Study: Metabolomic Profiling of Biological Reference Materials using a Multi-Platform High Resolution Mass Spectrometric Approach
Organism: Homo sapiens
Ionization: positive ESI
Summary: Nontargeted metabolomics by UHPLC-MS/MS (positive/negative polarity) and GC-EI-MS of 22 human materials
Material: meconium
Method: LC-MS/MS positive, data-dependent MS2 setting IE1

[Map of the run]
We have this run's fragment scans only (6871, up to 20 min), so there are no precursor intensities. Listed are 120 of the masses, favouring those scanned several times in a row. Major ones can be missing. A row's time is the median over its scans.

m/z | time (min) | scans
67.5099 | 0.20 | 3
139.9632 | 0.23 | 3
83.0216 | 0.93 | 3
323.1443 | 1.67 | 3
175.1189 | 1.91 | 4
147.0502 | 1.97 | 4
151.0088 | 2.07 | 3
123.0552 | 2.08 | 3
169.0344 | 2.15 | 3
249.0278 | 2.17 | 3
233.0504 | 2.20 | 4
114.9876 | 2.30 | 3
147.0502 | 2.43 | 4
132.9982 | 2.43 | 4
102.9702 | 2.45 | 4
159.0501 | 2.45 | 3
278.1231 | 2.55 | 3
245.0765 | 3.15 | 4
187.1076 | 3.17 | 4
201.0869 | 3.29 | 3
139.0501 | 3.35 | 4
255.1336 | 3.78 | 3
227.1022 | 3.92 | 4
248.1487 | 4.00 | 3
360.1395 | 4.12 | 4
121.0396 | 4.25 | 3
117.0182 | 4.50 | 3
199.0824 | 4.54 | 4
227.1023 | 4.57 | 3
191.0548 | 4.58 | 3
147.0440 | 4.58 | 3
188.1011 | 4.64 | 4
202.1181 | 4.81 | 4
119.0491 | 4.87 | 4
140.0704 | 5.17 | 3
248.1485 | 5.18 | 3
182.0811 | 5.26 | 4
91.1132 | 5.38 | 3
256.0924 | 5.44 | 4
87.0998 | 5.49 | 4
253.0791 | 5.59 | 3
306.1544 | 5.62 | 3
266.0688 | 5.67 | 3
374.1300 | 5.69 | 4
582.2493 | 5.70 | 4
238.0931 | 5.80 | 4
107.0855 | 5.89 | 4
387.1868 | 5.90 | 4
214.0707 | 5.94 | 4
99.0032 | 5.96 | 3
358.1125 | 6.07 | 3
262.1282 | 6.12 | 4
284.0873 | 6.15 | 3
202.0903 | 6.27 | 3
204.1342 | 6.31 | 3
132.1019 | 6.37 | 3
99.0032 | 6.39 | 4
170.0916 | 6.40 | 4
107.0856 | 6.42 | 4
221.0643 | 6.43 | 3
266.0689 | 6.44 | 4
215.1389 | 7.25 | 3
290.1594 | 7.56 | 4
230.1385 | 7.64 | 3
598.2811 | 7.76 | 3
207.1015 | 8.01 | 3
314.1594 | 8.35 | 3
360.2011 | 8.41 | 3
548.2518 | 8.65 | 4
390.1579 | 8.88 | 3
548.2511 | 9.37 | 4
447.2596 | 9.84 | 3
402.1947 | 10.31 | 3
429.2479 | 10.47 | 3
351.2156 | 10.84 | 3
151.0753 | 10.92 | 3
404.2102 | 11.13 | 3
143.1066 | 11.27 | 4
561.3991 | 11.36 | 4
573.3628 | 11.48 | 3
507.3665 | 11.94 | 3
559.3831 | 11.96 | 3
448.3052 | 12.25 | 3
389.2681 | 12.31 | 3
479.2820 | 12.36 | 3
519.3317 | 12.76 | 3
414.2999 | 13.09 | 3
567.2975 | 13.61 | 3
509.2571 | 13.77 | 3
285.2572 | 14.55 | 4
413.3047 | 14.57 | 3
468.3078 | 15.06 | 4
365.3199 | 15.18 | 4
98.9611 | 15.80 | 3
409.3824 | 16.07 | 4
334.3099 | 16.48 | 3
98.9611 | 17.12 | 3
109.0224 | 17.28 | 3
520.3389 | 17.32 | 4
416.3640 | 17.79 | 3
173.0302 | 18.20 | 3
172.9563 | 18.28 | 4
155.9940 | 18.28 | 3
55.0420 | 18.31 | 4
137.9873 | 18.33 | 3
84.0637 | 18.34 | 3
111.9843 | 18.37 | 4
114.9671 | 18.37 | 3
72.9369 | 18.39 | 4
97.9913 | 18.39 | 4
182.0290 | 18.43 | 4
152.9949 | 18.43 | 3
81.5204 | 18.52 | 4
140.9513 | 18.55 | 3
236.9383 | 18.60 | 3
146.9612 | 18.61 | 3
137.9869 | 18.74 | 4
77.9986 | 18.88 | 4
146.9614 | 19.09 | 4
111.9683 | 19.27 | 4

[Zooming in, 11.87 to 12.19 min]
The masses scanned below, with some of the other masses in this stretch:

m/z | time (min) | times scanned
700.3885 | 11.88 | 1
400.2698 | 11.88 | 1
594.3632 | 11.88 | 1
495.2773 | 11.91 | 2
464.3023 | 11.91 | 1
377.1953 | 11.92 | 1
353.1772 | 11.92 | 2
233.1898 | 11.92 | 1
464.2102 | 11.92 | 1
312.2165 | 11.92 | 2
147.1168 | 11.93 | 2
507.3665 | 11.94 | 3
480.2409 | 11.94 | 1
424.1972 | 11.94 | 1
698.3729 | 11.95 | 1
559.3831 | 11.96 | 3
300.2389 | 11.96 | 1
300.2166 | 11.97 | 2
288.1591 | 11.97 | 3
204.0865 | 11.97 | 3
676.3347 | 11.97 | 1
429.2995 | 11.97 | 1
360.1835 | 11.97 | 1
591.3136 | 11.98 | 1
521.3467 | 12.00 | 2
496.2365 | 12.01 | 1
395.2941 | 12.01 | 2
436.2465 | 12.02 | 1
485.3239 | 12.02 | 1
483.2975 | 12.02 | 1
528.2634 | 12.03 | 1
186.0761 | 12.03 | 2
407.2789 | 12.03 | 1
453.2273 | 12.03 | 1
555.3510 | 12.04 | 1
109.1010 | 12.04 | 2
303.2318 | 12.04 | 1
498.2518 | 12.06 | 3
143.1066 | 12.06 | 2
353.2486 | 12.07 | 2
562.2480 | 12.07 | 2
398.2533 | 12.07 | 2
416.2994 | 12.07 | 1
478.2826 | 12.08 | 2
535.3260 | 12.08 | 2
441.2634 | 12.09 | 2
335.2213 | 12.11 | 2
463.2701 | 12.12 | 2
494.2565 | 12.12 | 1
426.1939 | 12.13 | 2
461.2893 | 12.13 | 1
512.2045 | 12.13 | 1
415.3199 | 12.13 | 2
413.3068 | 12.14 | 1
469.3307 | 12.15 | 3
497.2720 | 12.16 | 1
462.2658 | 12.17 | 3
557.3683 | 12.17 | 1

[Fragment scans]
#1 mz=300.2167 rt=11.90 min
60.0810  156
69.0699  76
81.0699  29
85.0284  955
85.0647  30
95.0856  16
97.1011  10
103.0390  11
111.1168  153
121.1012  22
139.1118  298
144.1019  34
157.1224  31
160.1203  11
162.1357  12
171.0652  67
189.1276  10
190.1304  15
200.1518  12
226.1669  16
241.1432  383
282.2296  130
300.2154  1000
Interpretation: CAR 9:1, C16H29NO4, [M+H]+; acylcarnitine by its class-specific fragments. The chain is known only by its carbons and double bonds.
Assigned peaks: 60.0810 C3H10N+; 69.0699 C5H9+; 85.0284 C4H5O2+; 111.1168 C8H15+ (loss of C8H15NO4); 139.1118 C9H15O+ (loss of C7H15NO3); 171.0652 C8H11O4+ (loss of C8H19N); 241.1432 C13H21O4+ (loss of C3H9N); 300.2154 C16H30NO4+ precursor

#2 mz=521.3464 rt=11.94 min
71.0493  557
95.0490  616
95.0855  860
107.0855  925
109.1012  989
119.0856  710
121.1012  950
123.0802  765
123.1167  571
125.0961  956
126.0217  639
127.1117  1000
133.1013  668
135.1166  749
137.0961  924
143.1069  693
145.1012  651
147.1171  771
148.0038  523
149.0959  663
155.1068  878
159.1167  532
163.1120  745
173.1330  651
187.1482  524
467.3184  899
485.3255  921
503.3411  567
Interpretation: Ion formula C30H49O7+; adduct and structure open.
Assigned peaks: 71.0493 C4H7O+; 95.0490 C6H7O+; 95.0855 C7H11+; 107.0855 C8H11+; 109.1012 C8H13+; 119.0856 C9H11+; 121.1012 C9H13+; 123.0802 C8H11O+; 123.1167 C9H15+; 125.0961 C8H13O+; 127.1117 C8H15O+; 133.1013 C10H13+; 135.1166 C10H15+; 137.0961 C9H13O+; 143.1069 C8H15O2+; 145.1012 C11H13+; 147.1171 C11H15+; 149.0959 C10H13O+; 155.1068 C9H15O2+; 159.1167 C12H15+; 163.1120 C11H15O+; 173.1330 C13H17+; 187.1482 C14H19+; 485.3255 C30H45O5+ (loss of 2 H2O)

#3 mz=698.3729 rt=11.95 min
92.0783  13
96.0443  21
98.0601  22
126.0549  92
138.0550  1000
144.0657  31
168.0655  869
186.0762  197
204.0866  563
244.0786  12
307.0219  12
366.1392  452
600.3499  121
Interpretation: Best ion formula, uncertain: C35H56NO13+.
Assigned peaks: 126.0549 C6H8NO2+; 138.0550 C7H8NO2+; 168.0655 C8H10NO3+; 186.0762 C8H12NO4+; 204.0866 C8H14NO5+; 366.1392 C14H24NO10+; 600.3499 C31H52O11+•

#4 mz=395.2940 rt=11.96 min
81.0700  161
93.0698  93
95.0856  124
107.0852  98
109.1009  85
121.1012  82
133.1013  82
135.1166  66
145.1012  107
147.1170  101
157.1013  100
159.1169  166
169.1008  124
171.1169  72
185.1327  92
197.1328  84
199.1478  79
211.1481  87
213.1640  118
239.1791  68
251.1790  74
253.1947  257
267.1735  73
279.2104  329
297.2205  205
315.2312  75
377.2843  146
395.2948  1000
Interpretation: The ion is best explained as C27H39O2+.
Assigned peaks: 81.0700 C6H9+; 93.0698 C7H9+; 95.0856 C7H11+; 107.0852 C8H11+; 109.1009 C8H13+; 121.1012 C9H13+; 133.1013 C10H13+; 135.1166 C10H15+; 145.1012 C11H13+; 147.1170 C11H15+; 157.1013 C12H13+; 159.1169 C12H15+; 169.1008 C13H13+; 171.1169 C13H15+; 185.1327 C14H17+; 197.1328 C15H17+ (loss of C12H22O2); 199.1478 C15H19+ (loss of C12H20O2); 211.1481 C16H19+ (loss of C11H20O2); 213.1640 C16H21+ (loss of C11H18O2); 239.1791 C18H23+ (loss of C9H16O2); 251.1790 C19H23+ (loss of C8H16O2); 253.1947 C19H25+ (loss of C8H14O2); 267.1735 C19H23O+ (loss of C8H16O); 279.2104 C21H27+ (loss of C6H12O2); 297.2205 C21H29O+ (loss of C6H10O); 315.2312 C21H31O2+ (loss of C6H8); 377.2843 C27H37O+ (loss of H2O); 395.2948 C27H39O2+ precursor

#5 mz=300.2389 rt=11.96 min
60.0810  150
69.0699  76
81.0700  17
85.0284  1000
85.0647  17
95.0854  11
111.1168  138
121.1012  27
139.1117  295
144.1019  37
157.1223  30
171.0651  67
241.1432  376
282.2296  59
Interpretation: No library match. No formula scored well. Low-mass fragments fit 85.0284 C4H5O2+, 69.0699 C5H9+, 60.0810 C3H10N+. Often a marker: 85.0284 (the acylcarnitine marker); isomers are possible.

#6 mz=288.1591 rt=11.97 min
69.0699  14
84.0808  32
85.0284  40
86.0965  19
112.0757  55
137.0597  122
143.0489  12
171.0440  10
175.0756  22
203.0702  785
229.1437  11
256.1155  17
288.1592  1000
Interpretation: Ion formula C17H22NO3+; adduct and structure open. Likely class: Phenols.
Assigned peaks: 84.0808 C5H10N+; 85.0284 C4H5O2+; 112.0757 C6H10NO+ (loss of C11H12O2); 137.0597 C8H9O2+ (loss of C9H13NO); 203.0702 C12H11O3+ (loss of C5H11N); 288.1592 C17H22NO3+ precursor

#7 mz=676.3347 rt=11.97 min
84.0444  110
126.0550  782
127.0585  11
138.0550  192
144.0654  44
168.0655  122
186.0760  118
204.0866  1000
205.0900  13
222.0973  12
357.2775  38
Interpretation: Best ion formula, uncertain: C32H54NO12S+. Likely class: Steroids and steroid derivatives.
Assigned peaks: 84.0444 C4H6NO+; 126.0550 C6H8NO2+; 138.0550 C7H8NO2+; 144.0654 C6H10NO3+; 168.0655 C8H10NO3+; 186.0760 C8H12NO4+; 204.0866 C8H14NO5+

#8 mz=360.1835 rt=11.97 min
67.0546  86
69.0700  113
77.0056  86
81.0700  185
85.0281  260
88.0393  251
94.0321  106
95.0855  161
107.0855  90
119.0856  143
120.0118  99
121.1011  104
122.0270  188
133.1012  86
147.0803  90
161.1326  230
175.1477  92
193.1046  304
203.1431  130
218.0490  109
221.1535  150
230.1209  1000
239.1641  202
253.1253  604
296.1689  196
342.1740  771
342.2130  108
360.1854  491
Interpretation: Ion C17H30NO5S+, likely [M+H]+ of C17H29NO5S; structure open.
Candidates for C17H29NO5S [M+H]+, with the chance of each: 0.05 CCCCCC=CC=CC(SCC(N)C(=O)O)C(O)CCC(=O)O (in silico); 0.05 CC1CCCCCCCCC(=O)C(SCC(N)C(=O)O)CC(=O)O1 (in silico); 0.90 other
Assigned peaks: 67.0546 C5H7+; 69.0700 C5H9+; 77.0056 C2H5OS+; 81.0700 C6H9+; 85.0281 C4H5O2+; 88.0393 C3H6NO2+; 94.0321 C2H8NOS+; 95.0855 C7H11+; 107.0855 C8H11+; 119.0856 C9H11+; 120.0118 C3H6NO2S+; 121.1011 C9H13+; 122.0270 C3H8NO2S+; 133.1012 C10H13+; 147.0803 C10H11O+; 161.1326 C12H17+ (loss of C5H13NO5S); 175.1477 C13H19+ (loss of C4H11NO5S); 193.1046 C12H17S+ (loss of C5H13NO5); 203.1431 C14H19O+; 218.0490 C8H12NO4S+ (loss of C9H18O); 221.1535 C14H21O2+ (loss of C3H9NO3S); 230.1209 C11H20NO2S+ (loss of C6H10O3); 239.1641 C14H23O3+ (loss of C3H7NO2S); 253.1253 C14H21O2S+ (loss of C3H9NO3); 296.1689 C16H26NO2S+ (loss of CH2O2 + H2O); 342.1740 C17H28NO4S+ (loss of H2O); 360.1854 C17H30NO5S+ precursor

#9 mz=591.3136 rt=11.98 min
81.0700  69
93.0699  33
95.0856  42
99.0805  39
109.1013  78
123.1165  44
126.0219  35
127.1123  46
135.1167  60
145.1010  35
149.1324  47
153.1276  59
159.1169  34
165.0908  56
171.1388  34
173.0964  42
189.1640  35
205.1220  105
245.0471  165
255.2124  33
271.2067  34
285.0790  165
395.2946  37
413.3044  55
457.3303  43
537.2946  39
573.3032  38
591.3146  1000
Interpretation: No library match. No formula scored well. Mass differences fit H2O to 573.3032. Low-mass fragments fit 159.1169 C12H15+, 153.1276 C10H17O+, 149.1324 C11H17+, 145.1010 C11H13+, 135.1167 C10H15+, 127.1123 C8H15O+, 123.1165 C9H15+, 109.1013 C8H13+, 99.0805 C6H11O+, 95.0856 C7H11+, 93.0699 C7H9+, 81.0700 C6H9+.

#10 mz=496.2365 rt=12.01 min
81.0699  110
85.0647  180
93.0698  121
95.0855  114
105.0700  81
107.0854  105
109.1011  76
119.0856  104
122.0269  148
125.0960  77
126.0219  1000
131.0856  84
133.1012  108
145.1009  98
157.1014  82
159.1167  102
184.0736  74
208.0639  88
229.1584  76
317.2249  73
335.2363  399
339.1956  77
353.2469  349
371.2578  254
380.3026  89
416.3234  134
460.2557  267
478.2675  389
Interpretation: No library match. No formula scored well. Low-mass fragments fit 159.1167 C12H15+, 157.1014 C12H13+, 145.1009 C11H13+, 133.1012 C10H13+, 131.0856 C10H11+, 125.0960 C8H13O+, 119.0856 C9H11+, 109.1011 C8H13+, 107.0854 C8H11+, 105.0700 C8H9+, 95.0855 C7H11+, 93.0698 C7H9+, 85.0647 C5H9O+, 81.0699 C6H9+.

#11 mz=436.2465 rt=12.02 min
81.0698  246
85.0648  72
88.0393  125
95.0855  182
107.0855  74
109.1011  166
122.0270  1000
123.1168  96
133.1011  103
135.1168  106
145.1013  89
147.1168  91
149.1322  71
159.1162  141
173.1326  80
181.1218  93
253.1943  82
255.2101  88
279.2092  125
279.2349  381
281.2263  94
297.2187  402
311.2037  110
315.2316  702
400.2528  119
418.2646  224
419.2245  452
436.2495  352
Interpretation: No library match. No formula scored well. Low-mass fragments fit 173.1326 C13H17+, 149.1322 C11H17+, 147.1168 C11H15+, 145.1013 C11H13+, 135.1168 C10H15+, 133.1011 C10H13+, 123.1168 C9H15+, 109.1011 C8H13+, 107.0855 C8H11+, 95.0855 C7H11+, 88.0393 C3H6NO2+, 85.0648 C5H9O+, 81.0698 C6H9+.

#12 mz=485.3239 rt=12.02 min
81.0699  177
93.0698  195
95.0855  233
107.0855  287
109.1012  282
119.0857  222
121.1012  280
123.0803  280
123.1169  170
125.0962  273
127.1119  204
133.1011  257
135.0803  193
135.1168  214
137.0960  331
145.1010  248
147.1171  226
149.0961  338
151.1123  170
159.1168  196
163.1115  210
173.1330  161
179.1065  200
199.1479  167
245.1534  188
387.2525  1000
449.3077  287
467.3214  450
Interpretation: Best ion formula, uncertain: C30H45O5+. Possibly formed in the source.
Assigned peaks: 81.0699 C6H9+; 93.0698 C7H9+; 95.0855 C7H11+; 107.0855 C8H11+; 109.1012 C8H13+; 119.0857 C9H11+; 121.1012 C9H13+; 123.0803 C8H11O+; 123.1169 C9H15+; 125.0962 C8H13O+; 127.1119 C8H15O+; 133.1011 C10H13+; 135.0803 C9H11O+; 135.1168 C10H15+; 137.0960 C9H13O+; 145.1010 C11H13+; 147.1171 C11H15+; 149.0961 C10H13O+; 151.1123 C10H15O+; 159.1168 C12H15+; 163.1115 C11H15O+; 173.1330 C13H17+; 179.1065 C11H15O2+; 199.1479 C15H19+; 245.1534 C16H21O2+; 387.2525 C24H35O4+ (loss of C6H10O)

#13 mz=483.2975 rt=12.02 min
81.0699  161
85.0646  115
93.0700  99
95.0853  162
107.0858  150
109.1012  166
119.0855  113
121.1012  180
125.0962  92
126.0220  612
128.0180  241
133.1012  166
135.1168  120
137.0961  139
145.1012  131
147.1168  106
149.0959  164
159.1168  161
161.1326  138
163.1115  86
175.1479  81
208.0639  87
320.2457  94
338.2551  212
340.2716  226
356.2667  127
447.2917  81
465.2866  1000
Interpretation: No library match. No formula scored well. Mass differences fit H2O to 465.2866. Low-mass fragments fit 163.1115 C11H15O+, 161.1326 C12H17+, 159.1168 C12H15+, 149.0959 C10H13O+, 147.1168 C11H15+, 145.1012 C11H13+, 137.0961 C9H13O+, 135.1168 C10H15+, 133.1012 C10H13+, 125.0962 C8H13O+, 121.1012 C9H13+, 119.0855 C9H11+, 109.1012 C8H13+, 107.0858 C8H11+, 95.0853 C7H11+, 93.0700 C7H9+, 85.0646 C5H9O+, 81.0699 C6H9+.

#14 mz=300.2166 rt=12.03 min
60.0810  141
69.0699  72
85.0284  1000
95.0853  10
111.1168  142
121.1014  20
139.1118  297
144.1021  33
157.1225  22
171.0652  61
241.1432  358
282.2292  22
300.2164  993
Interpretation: [M+H]+ of CAR 9:1, C16H29NO4 (rule-based lipid annotation). Double-bond position and branching are not determined.
Assigned peaks: 60.0810 C3H10N+; 69.0699 C5H9+; 85.0284 C4H5O2+; 111.1168 C8H15+ (loss of C8H15NO4); 139.1118 C9H15O+ (loss of C7H15NO3); 171.0652 C8H11O4+ (loss of C8H19N); 241.1432 C13H21O4+ (loss of C3H9N); 300.2164 C16H30NO4+ precursor

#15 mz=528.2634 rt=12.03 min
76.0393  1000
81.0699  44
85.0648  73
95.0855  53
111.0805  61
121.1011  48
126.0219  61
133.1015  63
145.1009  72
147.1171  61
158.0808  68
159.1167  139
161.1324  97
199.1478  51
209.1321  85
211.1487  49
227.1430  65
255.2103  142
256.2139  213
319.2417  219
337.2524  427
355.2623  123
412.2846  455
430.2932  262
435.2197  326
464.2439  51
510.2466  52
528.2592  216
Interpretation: Ion formula C26H42NO8S+; adduct and structure open. Likely class: Steroids and steroid derivatives.
Assigned peaks: 76.0393 C2H6NO2+; 81.0699 C6H9+; 85.0648 C5H9O+; 95.0855 C7H11+; 111.0805 C7H11O+; 121.1011 C9H13+; 126.0219 C2H8NO3S+; 133.1015 C10H13+; 145.1009 C11H13+; 147.1171 C11H15+; 158.0808 C7H12NO3+; 159.1167 C12H15+; 161.1324 C12H17+; 199.1478 C15H19+; 209.1321 C16H17+; 211.1487 C16H19+; 227.1430 C16H19O+; 255.2103 C19H27+; 319.2417 C24H31+; 337.2524 C24H33O+; 355.2623 C24H35O2+ (loss of C2H7NO6S); 435.2197 C24H35O5S+ (loss of C2H7NO3); 528.2592 C26H42NO8S+ precursor

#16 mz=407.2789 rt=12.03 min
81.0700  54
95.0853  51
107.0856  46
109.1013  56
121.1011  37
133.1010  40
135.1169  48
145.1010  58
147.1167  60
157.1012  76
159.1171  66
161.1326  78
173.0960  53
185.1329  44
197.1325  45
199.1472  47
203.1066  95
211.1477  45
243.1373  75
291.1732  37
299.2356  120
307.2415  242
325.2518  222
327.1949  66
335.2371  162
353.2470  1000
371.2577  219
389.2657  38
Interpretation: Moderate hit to 3-alpha-7-beta-12-keto, CC(CCC(=O)O)C1CCC2C3C(O)CC4CC(O)CCC4(C)C3CC(=O)C12C; C24H38O5 as [M+H]+. The formula is firmer than the structure. Compound class: Steroids and steroid derivatives.
Assigned peaks: 81.0700 C6H9+; 95.0853 C7H11+; 107.0856 C8H11+; 109.1013 C8H13+; 121.1011 C9H13+; 133.1010 C10H13+; 135.1169 C10H15+; 145.1010 C11H13+; 147.1167 C11H15+; 157.1012 C12H13+; 159.1171 C12H15+; 161.1326 C12H17+; 185.1329 C14H17+; 197.1325 C15H17+; 199.1472 C15H19+; 211.1477 C16H19+; 307.2415 C23H31+; 325.2518 C23H33O+; 335.2371 C24H31O+; 353.2470 C24H33O2+ (loss of 3 H2O); 371.2577 C24H35O3+ (loss of 2 H2O)

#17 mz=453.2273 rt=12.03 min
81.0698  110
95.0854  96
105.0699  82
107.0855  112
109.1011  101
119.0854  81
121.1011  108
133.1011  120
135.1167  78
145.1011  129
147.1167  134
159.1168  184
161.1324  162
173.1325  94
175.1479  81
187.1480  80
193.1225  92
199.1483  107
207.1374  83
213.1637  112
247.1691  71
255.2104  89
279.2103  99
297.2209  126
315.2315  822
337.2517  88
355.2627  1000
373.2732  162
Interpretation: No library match. No formula scored well. Low-mass fragments fit 173.1325 C13H17+, 161.1324 C12H17+, 159.1168 C12H15+, 147.1167 C11H15+, 145.1011 C11H13+, 135.1167 C10H15+, 133.1011 C10H13+, 121.1011 C9H13+, 119.0854 C9H11+, 109.1011 C8H13+, 107.0855 C8H11+, 105.0699 C8H9+, 95.0854 C7H11+, 81.0698 C6H9+.

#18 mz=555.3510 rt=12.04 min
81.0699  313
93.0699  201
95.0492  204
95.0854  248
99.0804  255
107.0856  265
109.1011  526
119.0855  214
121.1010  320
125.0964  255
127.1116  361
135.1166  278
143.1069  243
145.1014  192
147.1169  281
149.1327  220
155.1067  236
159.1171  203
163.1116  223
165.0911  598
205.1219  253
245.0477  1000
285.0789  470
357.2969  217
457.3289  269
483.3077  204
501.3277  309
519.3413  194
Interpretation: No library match. No formula scored well. Low-mass fragments fit 165.0911 C10H13O2+, 163.1116 C11H15O+, 159.1171 C12H15+, 155.1067 C9H15O2+, 149.1327 C11H17+, 147.1169 C11H15+, 145.1014 C11H13+, 143.1069 C8H15O2+, 135.1166 C10H15+, 127.1116 C8H15O+, 125.0964 C8H13O+, 121.1010 C9H13+, 119.0855 C9H11+, 109.1011 C8H13+, 107.0856 C8H11+, 99.0804 C6H11O+, 95.0854 C7H11+, 95.0492 C6H7O+, 93.0699 C7H9+, 81.0699 C6H9+.

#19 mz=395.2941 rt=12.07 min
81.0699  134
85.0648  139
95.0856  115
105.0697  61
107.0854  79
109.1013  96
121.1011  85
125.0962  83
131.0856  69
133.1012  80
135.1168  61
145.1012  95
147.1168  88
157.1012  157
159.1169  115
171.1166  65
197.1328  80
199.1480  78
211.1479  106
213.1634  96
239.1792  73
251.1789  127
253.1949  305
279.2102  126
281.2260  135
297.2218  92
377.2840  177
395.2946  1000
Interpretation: Ion formula C27H39O2+; adduct and structure open.
Assigned peaks: 81.0699 C6H9+; 85.0648 C5H9O+; 95.0856 C7H11+; 105.0697 C8H9+; 107.0854 C8H11+; 109.1013 C8H13+; 121.1011 C9H13+; 125.0962 C8H13O+; 131.0856 C10H11+; 133.1012 C10H13+; 135.1168 C10H15+; 145.1012 C11H13+; 147.1168 C11H15+; 157.1012 C12H13+; 159.1169 C12H15+; 171.1166 C13H15+; 197.1328 C15H17+ (loss of C12H22O2); 199.1480 C15H19+ (loss of C12H20O2); 211.1479 C16H19+ (loss of C11H20O2); 213.1634 C16H21+ (loss of C11H18O2); 239.1792 C18H23+ (loss of C9H16O2); 251.1789 C19H23+ (loss of C8H16O2); 253.1949 C19H25+ (loss of C8H14O2); 279.2102 C21H27+ (loss of C6H12O2); 281.2260 C21H29+ (loss of C6H10O2); 297.2218 C21H29O+ (loss of C6H10O); 377.2840 C27H37O+ (loss of H2O); 395.2946 C27H39O2+ precursor

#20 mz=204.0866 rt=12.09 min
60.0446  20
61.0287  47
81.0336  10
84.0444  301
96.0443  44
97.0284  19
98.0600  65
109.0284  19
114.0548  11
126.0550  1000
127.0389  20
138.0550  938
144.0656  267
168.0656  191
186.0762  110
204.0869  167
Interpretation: Ion formula C8H14NO5+; adduct and structure open. Likely class: Organooxygen compounds. Possibly formed in the source.
Assigned peaks: 61.0287 C2H5O2+ (loss of C6H9NO3); 84.0444 C4H6NO+ (loss of C4H8O4); 96.0443 C5H6NO+ (loss of C3H8O4); 98.0600 C5H8NO+ (loss of C3H6O4); 126.0550 C6H8NO2+ (loss of C2H6O3); 138.0550 C7H8NO2+; 144.0656 C6H10NO3+ (loss of C2H4O2); 168.0656 C8H10NO3+ (loss of 2 H2O); 186.0762 C8H12NO4+ (loss of H2O); 204.0869 C8H14NO5+ precursor

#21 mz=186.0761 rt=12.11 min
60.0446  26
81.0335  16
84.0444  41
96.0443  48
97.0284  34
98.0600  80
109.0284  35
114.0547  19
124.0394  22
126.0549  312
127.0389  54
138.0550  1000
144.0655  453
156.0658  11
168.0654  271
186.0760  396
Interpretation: Ion formula C8H12NO4+; adduct and structure open. Likely class: Organooxygen compounds. Possibly formed in the source.
Assigned peaks: 84.0444 C4H6NO+ (loss of C4H6O3); 96.0443 C5H6NO+ (loss of C3H6O3); 98.0600 C5H8NO+ (loss of C3H4O3); 126.0549 C6H8NO2+ (loss of C2H4O2); 127.0389 C6H7O3+ (loss of C2H5NO); 138.0550 C7H8NO2+ (loss of CH4O2); 144.0655 C6H10NO3+ (loss of C2H2O); 168.0654 C8H10NO3+ (loss of H2O); 186.0760 C8H12NO4+ precursor

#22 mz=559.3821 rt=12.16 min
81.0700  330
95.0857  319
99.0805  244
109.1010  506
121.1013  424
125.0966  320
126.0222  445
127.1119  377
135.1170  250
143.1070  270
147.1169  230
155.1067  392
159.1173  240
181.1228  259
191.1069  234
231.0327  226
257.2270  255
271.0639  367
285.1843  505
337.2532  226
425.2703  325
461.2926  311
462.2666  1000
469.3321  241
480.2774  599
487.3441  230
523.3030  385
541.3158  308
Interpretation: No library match. No formula scored well. Low-mass fragments fit 159.1173 C12H15+, 155.1067 C9H15O2+, 147.1169 C11H15+, 143.1070 C8H15O2+, 135.1170 C10H15+, 127.1119 C8H15O+, 125.0966 C8H13O+, 121.1013 C9H13+, 109.1010 C8H13+, 99.0805 C6H11O+, 95.0857 C7H11+, 81.0700 C6H9+.

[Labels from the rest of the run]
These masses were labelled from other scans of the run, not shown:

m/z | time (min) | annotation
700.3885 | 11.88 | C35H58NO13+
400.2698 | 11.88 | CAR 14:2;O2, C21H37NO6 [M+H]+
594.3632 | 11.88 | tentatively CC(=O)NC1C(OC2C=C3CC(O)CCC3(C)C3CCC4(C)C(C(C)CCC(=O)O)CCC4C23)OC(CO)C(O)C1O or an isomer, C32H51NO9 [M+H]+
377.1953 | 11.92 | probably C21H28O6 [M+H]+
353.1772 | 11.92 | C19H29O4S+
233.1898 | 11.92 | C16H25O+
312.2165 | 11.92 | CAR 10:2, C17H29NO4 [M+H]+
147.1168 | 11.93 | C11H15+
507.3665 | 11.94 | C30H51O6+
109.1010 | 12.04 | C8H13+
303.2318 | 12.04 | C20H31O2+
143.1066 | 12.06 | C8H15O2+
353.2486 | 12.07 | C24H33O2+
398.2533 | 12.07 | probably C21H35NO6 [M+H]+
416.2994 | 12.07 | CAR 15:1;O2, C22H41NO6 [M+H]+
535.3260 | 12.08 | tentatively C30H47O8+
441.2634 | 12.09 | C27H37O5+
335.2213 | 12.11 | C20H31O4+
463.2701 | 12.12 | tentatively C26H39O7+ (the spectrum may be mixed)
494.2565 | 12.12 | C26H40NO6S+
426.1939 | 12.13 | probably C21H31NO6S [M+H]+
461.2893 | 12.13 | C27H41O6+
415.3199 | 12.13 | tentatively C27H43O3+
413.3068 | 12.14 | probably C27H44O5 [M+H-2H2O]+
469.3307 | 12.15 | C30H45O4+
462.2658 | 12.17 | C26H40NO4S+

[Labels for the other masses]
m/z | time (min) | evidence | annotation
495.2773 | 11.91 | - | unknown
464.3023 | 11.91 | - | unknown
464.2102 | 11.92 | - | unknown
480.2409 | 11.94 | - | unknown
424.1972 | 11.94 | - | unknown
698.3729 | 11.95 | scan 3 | tentatively C35H56NO13+
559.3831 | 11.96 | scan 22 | unknown
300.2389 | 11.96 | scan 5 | unknown
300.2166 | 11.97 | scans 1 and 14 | CAR 9:1, C16H29NO4 [M+H]+
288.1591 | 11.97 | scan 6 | C17H22NO3+
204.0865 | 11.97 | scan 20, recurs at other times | C8H14NO5+ (perhaps background, or a peak's tail)
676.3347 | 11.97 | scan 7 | tentatively C32H54NO12S+
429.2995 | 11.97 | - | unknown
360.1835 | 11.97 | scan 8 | probably C17H29NO5S [M+H]+
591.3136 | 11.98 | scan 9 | unknown
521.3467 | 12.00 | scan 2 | C30H49O7+
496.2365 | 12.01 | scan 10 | unknown
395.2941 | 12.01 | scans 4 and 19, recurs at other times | C27H39O2+ (perhaps background, or a peak's tail)
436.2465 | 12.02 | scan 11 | unknown
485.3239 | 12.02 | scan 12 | tentatively C30H45O5+
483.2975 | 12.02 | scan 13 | unknown
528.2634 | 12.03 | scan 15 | C26H42NO8S+
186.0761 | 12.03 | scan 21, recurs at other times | C8H12NO4+ (perhaps background, or a peak's tail)
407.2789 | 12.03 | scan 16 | tentatively 3-alpha-7-beta-12-keto or an isomer, C24H38O5 [M+H]+
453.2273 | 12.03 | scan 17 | unknown
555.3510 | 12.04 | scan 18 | unknown
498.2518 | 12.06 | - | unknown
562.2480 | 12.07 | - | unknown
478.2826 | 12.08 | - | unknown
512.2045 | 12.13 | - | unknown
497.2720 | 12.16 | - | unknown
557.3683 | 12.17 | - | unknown